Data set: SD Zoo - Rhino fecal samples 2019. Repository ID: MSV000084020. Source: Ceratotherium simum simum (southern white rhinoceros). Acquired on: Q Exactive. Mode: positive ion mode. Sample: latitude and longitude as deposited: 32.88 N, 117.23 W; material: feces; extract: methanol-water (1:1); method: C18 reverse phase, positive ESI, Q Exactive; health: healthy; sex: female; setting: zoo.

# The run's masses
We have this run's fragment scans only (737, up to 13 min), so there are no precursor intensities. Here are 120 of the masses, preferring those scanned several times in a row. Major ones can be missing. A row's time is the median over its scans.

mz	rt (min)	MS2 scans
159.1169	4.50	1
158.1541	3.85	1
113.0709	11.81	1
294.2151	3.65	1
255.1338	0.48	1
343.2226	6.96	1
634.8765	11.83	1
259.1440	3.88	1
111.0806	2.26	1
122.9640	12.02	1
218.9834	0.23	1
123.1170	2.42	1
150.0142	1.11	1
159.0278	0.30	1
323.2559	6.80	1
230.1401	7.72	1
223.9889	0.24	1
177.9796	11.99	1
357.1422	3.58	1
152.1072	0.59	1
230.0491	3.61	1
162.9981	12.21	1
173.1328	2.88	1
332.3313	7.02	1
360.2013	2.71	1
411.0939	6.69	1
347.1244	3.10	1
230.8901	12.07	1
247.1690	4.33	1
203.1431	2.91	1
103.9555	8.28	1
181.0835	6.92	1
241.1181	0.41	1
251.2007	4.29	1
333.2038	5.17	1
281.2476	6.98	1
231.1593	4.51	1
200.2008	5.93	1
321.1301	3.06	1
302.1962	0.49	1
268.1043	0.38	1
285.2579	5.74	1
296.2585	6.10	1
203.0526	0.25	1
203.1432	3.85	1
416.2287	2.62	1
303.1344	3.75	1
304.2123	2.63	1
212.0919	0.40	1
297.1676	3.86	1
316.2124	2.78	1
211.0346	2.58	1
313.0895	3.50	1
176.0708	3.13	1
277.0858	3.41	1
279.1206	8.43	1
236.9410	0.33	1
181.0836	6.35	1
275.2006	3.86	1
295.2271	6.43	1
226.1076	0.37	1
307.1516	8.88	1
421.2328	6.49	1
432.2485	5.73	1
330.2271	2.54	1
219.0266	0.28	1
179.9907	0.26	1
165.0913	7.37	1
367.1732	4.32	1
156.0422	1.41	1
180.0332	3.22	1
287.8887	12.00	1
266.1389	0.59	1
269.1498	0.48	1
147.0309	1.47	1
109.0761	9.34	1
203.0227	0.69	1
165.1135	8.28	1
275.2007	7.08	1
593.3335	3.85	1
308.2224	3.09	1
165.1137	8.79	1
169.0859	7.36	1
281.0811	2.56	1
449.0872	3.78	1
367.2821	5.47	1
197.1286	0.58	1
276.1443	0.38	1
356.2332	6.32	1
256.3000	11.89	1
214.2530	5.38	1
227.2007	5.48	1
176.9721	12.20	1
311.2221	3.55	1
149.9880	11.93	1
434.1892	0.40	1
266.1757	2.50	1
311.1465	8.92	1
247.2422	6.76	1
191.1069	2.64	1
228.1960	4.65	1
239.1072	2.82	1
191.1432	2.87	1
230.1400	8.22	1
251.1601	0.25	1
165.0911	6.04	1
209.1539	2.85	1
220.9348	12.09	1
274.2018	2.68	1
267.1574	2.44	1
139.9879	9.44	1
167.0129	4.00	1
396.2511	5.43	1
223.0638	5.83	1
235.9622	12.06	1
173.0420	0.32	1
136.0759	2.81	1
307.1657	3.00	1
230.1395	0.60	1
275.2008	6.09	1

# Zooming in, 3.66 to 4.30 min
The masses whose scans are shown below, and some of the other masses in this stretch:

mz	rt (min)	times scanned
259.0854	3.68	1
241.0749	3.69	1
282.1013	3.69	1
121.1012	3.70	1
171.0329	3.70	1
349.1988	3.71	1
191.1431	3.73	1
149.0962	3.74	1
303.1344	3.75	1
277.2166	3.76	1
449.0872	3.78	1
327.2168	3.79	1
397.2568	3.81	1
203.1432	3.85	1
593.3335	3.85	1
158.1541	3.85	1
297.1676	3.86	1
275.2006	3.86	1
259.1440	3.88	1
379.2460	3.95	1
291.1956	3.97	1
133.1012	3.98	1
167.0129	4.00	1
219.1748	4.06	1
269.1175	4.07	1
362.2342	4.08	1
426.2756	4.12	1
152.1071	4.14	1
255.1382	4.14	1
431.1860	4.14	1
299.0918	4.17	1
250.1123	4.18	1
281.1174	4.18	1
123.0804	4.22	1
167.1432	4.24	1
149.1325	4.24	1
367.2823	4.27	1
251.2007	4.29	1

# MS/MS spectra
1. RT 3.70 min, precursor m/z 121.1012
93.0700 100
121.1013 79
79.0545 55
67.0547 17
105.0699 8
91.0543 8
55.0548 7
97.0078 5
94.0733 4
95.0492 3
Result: Ion formula C9H13+; adduct and structure open.
Peak assignments: 121.1013 C9H13+ precursor | 105.0699 C8H9+ loss of CH4 | 93.0700 C7H9+ loss of C2H4 | 91.0543 C7H7+ loss of C2H6 | 79.0545 C6H7+ loss of C3H6 | 67.0547 C5H7+ loss of C4H6 | 55.0548 C4H7+ loss of C5H6

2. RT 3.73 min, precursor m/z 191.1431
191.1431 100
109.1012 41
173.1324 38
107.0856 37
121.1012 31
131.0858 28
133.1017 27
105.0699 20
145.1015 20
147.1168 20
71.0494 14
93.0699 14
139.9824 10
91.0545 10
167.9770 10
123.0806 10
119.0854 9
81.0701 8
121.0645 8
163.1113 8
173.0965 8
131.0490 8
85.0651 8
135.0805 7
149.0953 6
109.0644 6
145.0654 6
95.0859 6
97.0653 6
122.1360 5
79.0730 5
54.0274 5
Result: Ion formula C13H19O+; adduct and structure open.
Peak assignments: 191.1431 C13H19O+ precursor | 173.1324 C13H17+ loss of H2O | 163.1113 C11H15O+ loss of C2H4 | 149.0953 C10H13O+ loss of C3H6 | 147.1168 C11H15+ loss of C2H4O | 145.1015 C11H13+ loss of C2H6O | 135.0805 C9H11O+ loss of C4H8 | 133.1017 C10H13+ loss of C3H6O | 131.0858 C10H11+ loss of C3H8O | 123.0806 C8H11O+ loss of C5H8 | 121.1012 C9H13+ loss of C4H6O | 121.0645 C8H9O+ loss of C5H10 | 119.0854 C9H11+ loss of C4H8O | 109.1012 C8H13+ loss of C5H6O | 109.0644 C7H9O+ loss of C6H10 | 107.0856 C8H11+ loss of C5H8O | 105.0699 C8H9+ loss of C5H10O | 97.0653 C6H9O+ loss of C7H10 | 95.0859 C7H11+ loss of C6H8O | 93.0699 C7H9+ loss of C6H10O | 91.0545 C7H7+ | 85.0651 C5H9O+ | 81.0701 C6H9+ | 71.0494 C4H7O+

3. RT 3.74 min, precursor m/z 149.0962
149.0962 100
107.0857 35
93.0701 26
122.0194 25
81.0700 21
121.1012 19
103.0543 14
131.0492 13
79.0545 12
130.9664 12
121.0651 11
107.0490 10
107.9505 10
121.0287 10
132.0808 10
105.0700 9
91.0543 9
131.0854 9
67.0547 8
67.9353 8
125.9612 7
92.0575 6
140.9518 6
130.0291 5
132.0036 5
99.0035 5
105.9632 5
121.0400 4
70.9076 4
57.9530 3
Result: Ion formula C10H13O+; adduct and structure open.
Peak assignments: 149.0962 C10H13O+ precursor | 131.0854 C10H11+ loss of H2O | 121.1012 C9H13+ loss of CO | 121.0651 C8H9O+ loss of C2H4 | 107.0857 C8H11+ loss of C2H2O | 107.0490 C7H7O+ loss of C3H6 | 105.0700 C8H9+ loss of C2H4O | 103.0543 C8H7+ loss of C2H6O | 93.0701 C7H9+ loss of C3H4O | 91.0543 C7H7+ loss of C3H6O | 81.0700 C6H9+ loss of C4H4O | 79.0545 C6H7+ loss of C4H6O | 67.0547 C5H7+ loss of C5H6O

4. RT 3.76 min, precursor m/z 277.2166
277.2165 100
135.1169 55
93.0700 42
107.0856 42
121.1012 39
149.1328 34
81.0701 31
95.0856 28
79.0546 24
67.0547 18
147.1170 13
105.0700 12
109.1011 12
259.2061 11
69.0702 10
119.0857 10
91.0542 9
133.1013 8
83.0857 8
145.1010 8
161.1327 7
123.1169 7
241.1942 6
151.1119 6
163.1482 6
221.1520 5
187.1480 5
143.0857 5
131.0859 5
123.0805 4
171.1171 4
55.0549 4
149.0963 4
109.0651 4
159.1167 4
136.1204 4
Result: Ion formula C18H29O2+; adduct and structure open.
Peak assignments: 277.2165 C18H29O2+ precursor | 259.2061 C18H27O+ loss of H2O | 187.1480 C14H19+ loss of C4H10O2 | 163.1482 C12H19+ | 161.1327 C12H17+ | 159.1167 C12H15+ | 151.1119 C10H15O+ | 149.1328 C11H17+ | 149.0963 C10H13O+ | 147.1170 C11H15+ | 145.1010 C11H13+ | 143.0857 C11H11+ | 135.1169 C10H15+ | 133.1013 C10H13+ | 131.0859 C10H11+ | 123.1169 C9H15+ | 123.0805 C8H11O+ | 121.1012 C9H13+ | 119.0857 C9H11+ | 109.1011 C8H13+ | 109.0651 C7H9O+ | 107.0856 C8H11+ | 105.0700 C8H9+ | 95.0856 C7H11+ | 93.0700 C7H9+ | 91.0542 C7H7+ | 83.0857 C6H11+ | 81.0701 C6H9+ | 79.0546 C6H7+ | 69.0702 C5H9+ | 67.0547 C5H7+ | 55.0549 C4H7+

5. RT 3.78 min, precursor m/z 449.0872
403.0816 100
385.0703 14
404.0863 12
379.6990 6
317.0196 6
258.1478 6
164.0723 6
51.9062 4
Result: Ion C24H17O9+, likely [M+H]+ of C24H16O9; structure open.
Candidates for C24H16O9 [M+H]+, with the chance of each: CC(C(=O)O)c1c(O)cc2c(c1C(=O)O)C1(OC(=O)c3ccccc31)c1ccc(O)cc1O2 (0.04) | 11-O-Demethyl-6-deoxypradinone I, Cc1cc2c(c(O)c1C(=O)O)-c1c(cc3c(c1O)C(=O)c1cc(O)cc(O)c1C3=O)CC2O (0.04) | CC(C(=O)O)c1ccc2c(c1C(=O)O)C(=O)OC21c2ccc(O)cc2Oc2cc(O)ccc21 (0.04) | something else (0.88)
Peak assignments: 403.0816 C23H15O7+ loss of CH2O2 | 385.0703 C23H13O6+ loss of CH2O2 + H2O

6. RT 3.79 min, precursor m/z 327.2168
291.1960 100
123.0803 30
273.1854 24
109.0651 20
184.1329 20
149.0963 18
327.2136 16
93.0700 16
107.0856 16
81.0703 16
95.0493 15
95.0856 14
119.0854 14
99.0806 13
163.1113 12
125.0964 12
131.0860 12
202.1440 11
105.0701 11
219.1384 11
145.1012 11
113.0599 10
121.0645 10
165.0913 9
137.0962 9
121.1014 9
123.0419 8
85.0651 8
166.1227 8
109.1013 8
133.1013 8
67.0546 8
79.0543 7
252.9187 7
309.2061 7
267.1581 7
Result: Ion formula C18H31O5+; adduct and structure open.
Peak assignments: 327.2136 C18H31O5+ precursor | 309.2061 C18H29O4+ loss of H2O | 291.1960 C18H27O3+ loss of 2 H2O | 273.1854 C18H25O2+ loss of 3 H2O | 165.0913 C10H13O2+ | 163.1113 C11H15O+ | 149.0963 C10H13O+ | 145.1012 C11H13+ | 137.0962 C9H13O+ | 133.1013 C10H13+ | 131.0860 C10H11+ | 125.0964 C8H13O+ | 123.0803 C8H11O+ | 121.1014 C9H13+ | 121.0645 C8H9O+ | 119.0854 C9H11+ | 113.0599 C6H9O2+ | 109.1013 C8H13+ | 109.0651 C7H9O+ | 107.0856 C8H11+ | 105.0701 C8H9+ | 99.0806 C6H11O+ | 95.0856 C7H11+ | 95.0493 C6H7O+ | 93.0700 C7H9+ | 85.0651 C5H9O+ | 81.0703 C6H9+ | 79.0543 C6H7+ | 67.0546 C5H7+

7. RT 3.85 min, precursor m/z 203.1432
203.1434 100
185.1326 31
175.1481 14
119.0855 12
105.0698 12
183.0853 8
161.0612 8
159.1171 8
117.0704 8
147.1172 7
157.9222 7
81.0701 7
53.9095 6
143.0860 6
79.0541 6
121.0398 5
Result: Ion formula C14H19O+; adduct and structure open.
Peak assignments: 203.1434 C14H19O+ precursor | 185.1326 C14H17+ loss of H2O | 175.1481 C13H19+ loss of CO | 159.1171 C12H15+ loss of C2H4O | 147.1172 C11H15+ loss of C3H4O | 143.0860 C11H11+ loss of C3H8O | 119.0855 C9H11+ loss of C5H8O | 117.0704 C9H9+ loss of C5H10O | 105.0698 C8H9+ loss of C6H10O | 81.0701 C6H9+ | 79.0541 C6H7+

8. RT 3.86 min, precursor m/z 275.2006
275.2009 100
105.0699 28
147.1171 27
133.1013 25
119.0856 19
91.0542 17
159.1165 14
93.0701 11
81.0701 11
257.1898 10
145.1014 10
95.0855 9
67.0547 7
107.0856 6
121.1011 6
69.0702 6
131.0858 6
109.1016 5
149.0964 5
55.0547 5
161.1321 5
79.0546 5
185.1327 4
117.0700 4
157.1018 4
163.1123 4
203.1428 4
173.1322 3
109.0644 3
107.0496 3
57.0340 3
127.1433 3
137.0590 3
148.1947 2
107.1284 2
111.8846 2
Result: Ion formula C18H27O2+; adduct and structure open. Likely class: Fatty Acyls.
Peak assignments: 275.2009 C18H27O2+ precursor | 257.1898 C18H25O+ loss of H2O | 203.1428 C14H19O+ loss of C4H8O | 185.1327 C14H17+ loss of C4H10O2 | 173.1322 C13H17+ | 163.1123 C11H15O+ | 161.1321 C12H17+ | 159.1165 C12H15+ | 157.1018 C12H13+ | 149.0964 C10H13O+ | 147.1171 C11H15+ | 145.1014 C11H13+ | 137.0590 C8H9O2+ | 133.1013 C10H13+ | 131.0858 C10H11+ | 121.1011 C9H13+ | 119.0856 C9H11+ | 117.0700 C9H9+ | 109.1016 C8H13+ | 109.0644 C7H9O+ | 107.0856 C8H11+ | 107.0496 C7H7O+ | 105.0699 C8H9+ | 95.0855 C7H11+ | 93.0701 C7H9+ | 91.0542 C7H7+ | 81.0701 C6H9+ | 79.0546 C6H7+ | 69.0702 C5H9+ | 67.0547 C5H7+ | 57.0340 C3H5O+ | 55.0547 C4H7+

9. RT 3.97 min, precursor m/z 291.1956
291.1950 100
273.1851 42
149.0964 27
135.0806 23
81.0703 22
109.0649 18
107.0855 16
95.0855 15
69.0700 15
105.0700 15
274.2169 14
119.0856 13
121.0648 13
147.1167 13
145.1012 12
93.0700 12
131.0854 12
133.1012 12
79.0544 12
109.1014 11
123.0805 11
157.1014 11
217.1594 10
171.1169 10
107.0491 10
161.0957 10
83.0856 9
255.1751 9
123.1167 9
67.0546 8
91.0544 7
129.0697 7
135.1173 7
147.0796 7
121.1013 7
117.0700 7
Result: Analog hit: FA 18:2;O3 | [M+H-2H2O]+ | delta -2.0157 | -H2. That gives C18H27O3+. The formula is firmer than the structure.
Peak assignments: 291.1950 C18H27O3+ precursor | 273.1851 C18H25O2+ loss of H2O | 255.1751 C18H23O+ loss of 2 H2O | 171.1169 C13H15+ | 161.0957 C11H13O+ | 157.1014 C12H13+ | 149.0964 C10H13O+ | 147.1167 C11H15+ | 147.0796 C10H11O+ | 145.1012 C11H13+ | 135.1173 C10H15+ | 135.0806 C9H11O+ | 133.1012 C10H13+ | 131.0854 C10H11+ | 129.0697 C10H9+ | 123.1167 C9H15+ | 123.0805 C8H11O+ | 121.1013 C9H13+ | 121.0648 C8H9O+ | 119.0856 C9H11+ | 117.0700 C9H9+ | 109.1014 C8H13+ | 109.0649 C7H9O+ | 107.0855 C8H11+ | 107.0491 C7H7O+ | 105.0700 C8H9+ | 95.0855 C7H11+ | 93.0700 C7H9+ | 91.0544 C7H7+ | 83.0856 C6H11+ | 81.0703 C6H9+ | 79.0544 C6H7+ | 69.0700 C5H9+ | 67.0546 C5H7+

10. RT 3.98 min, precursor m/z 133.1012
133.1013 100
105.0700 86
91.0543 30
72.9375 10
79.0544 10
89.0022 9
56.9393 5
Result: Ion formula C10H13+; adduct and structure open.
Peak assignments: 133.1013 C10H13+ precursor | 105.0700 C8H9+ loss of C2H4 | 91.0543 C7H7+ loss of C3H6 | 79.0544 C6H7+ loss of C4H6

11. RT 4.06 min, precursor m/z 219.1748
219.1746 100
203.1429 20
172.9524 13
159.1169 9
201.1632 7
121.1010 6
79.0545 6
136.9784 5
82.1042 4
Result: Ion formula C15H23O+; adduct and structure open.
Candidates, with the chance of each: Sirenin, CC(=CCCC1(C)C2C=C(CO)CCC21)CO as [M+H-H2O]+ (0.09) | C=C1CC(O)(C(=C)C)CCC2=C(C)CCC12 as [M+H]+ (0.04) | 2,2,4,8-tetramethylspiro[5.5]undeca-4,8-dien-10-one, CC1=CC2(CC(=O)C=C(C)C2)CC(C)(C)C1 as [M+H]+ (0.03) | something else (0.84)
Peak assignments: 219.1746 C15H23O+ precursor | 203.1429 C14H19O+ loss of CH4 | 201.1632 C15H21+ loss of H2O | 159.1169 C12H15+ loss of C3H8O | 121.1010 C9H13+ loss of C6H10O | 79.0545 C6H7+

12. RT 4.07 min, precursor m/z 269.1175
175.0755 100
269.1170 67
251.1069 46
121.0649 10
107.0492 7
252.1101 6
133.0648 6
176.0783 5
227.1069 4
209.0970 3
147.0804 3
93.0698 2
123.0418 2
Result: Ion formula C17H17O3+; adduct and structure open.
Peak assignments: 269.1170 C17H17O3+ precursor | 251.1069 C17H15O2+ loss of H2O | 175.0755 C11H11O2+ loss of C6H6O | 133.0648 C9H9O+ | 121.0649 C8H9O+ | 107.0492 C7H7O+

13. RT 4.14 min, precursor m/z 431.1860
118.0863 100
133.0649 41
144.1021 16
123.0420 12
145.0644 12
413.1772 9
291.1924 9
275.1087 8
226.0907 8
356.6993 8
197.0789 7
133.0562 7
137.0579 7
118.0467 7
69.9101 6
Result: Ion formula C27H27O5+; adduct and structure open. This scan alone may not settle the call. Some main peaks are unassigned, so the spectrum may be mixed.

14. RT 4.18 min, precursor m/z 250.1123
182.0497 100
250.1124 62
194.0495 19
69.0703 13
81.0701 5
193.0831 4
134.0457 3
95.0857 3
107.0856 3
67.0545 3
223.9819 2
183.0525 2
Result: [M+H]+ of C11H15N5S; best candidate, uncertain: N-(3-methylbut-2-enyl)-2-methylsulfanyl-7H-purin-6-amine, CSc1nc(NCC=C(C)C)c2[nH]cnc2n1.
Candidates for C11H15N5S [M+H]+, with the chance of each: N-(3-methylbut-2-enyl)-2-methylsulfanyl-7H-purin-6-amine, CSc1nc(NCC=C(C)C)c2[nH]cnc2n1 (0.61) | something else (0.39)
Peak assignments: 250.1124 C11H16N5S+ precursor | 194.0495 C7H8N5S+ loss of C4H8 | 182.0497 C6H8N5S+ loss of C5H8 | 81.0701 C6H9+ | 69.0703 C5H9+

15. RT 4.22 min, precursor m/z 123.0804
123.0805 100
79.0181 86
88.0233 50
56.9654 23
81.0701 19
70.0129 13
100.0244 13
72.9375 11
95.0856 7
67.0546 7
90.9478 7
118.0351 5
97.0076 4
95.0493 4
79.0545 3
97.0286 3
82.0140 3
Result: Ion C8H11O+, likely [M+H]+ of C8H10O; structure open.

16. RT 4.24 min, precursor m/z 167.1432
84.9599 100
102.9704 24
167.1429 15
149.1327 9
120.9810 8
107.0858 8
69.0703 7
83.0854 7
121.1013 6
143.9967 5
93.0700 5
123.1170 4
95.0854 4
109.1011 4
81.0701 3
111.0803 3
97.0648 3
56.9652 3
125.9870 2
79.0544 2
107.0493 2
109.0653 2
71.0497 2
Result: Ion formula C11H19O+; adduct and structure open. Some main peaks are unassigned, so the spectrum may be mixed.

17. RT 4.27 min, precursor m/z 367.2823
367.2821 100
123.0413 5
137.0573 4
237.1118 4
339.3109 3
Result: Best ion formula, uncertain: C20H40NaO4+.
Peak assignments: 367.2821 C20H40NaO4+ precursor | 137.0573 C6H10NaO2+ | 123.0413 C5H8NaO2+

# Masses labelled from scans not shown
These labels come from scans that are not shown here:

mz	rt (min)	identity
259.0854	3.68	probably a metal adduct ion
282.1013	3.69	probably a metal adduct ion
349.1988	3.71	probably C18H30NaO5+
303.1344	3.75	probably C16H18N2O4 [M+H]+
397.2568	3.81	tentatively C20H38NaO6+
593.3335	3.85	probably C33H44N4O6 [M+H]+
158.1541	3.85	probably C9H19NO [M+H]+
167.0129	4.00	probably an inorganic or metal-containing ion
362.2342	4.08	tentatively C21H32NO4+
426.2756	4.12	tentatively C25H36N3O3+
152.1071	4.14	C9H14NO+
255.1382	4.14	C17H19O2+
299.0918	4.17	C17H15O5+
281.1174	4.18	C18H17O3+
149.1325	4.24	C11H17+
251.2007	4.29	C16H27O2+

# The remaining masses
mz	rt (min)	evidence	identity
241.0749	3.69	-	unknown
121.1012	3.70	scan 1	C9H13+
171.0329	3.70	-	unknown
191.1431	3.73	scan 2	C13H19O+
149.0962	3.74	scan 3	C10H13O+
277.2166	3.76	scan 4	C18H29O2+
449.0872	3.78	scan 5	probably C24H16O9 [M+H]+
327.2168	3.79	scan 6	C18H31O5+
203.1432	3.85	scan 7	C14H19O+
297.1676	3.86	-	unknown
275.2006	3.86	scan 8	C18H27O2+
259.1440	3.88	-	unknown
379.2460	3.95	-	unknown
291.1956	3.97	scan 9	C18H27O3+
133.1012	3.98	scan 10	C10H13+
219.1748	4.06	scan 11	C15H23O+
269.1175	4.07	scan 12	C17H17O3+
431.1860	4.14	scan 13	probably C27H27O5+ (the spectrum may be mixed)
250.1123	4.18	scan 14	tentatively N-(3-methylbut-2-enyl)-2-methylsulfanyl-7H-purin-6-amine, C11H15N5S [M+H]+
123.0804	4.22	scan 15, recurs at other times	probably C8H10O [M+H]+ (perhaps background, or a peak's tail)
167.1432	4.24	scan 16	probably C11H19O+ (the spectrum may be mixed)
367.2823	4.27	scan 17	tentatively C20H40NaO4+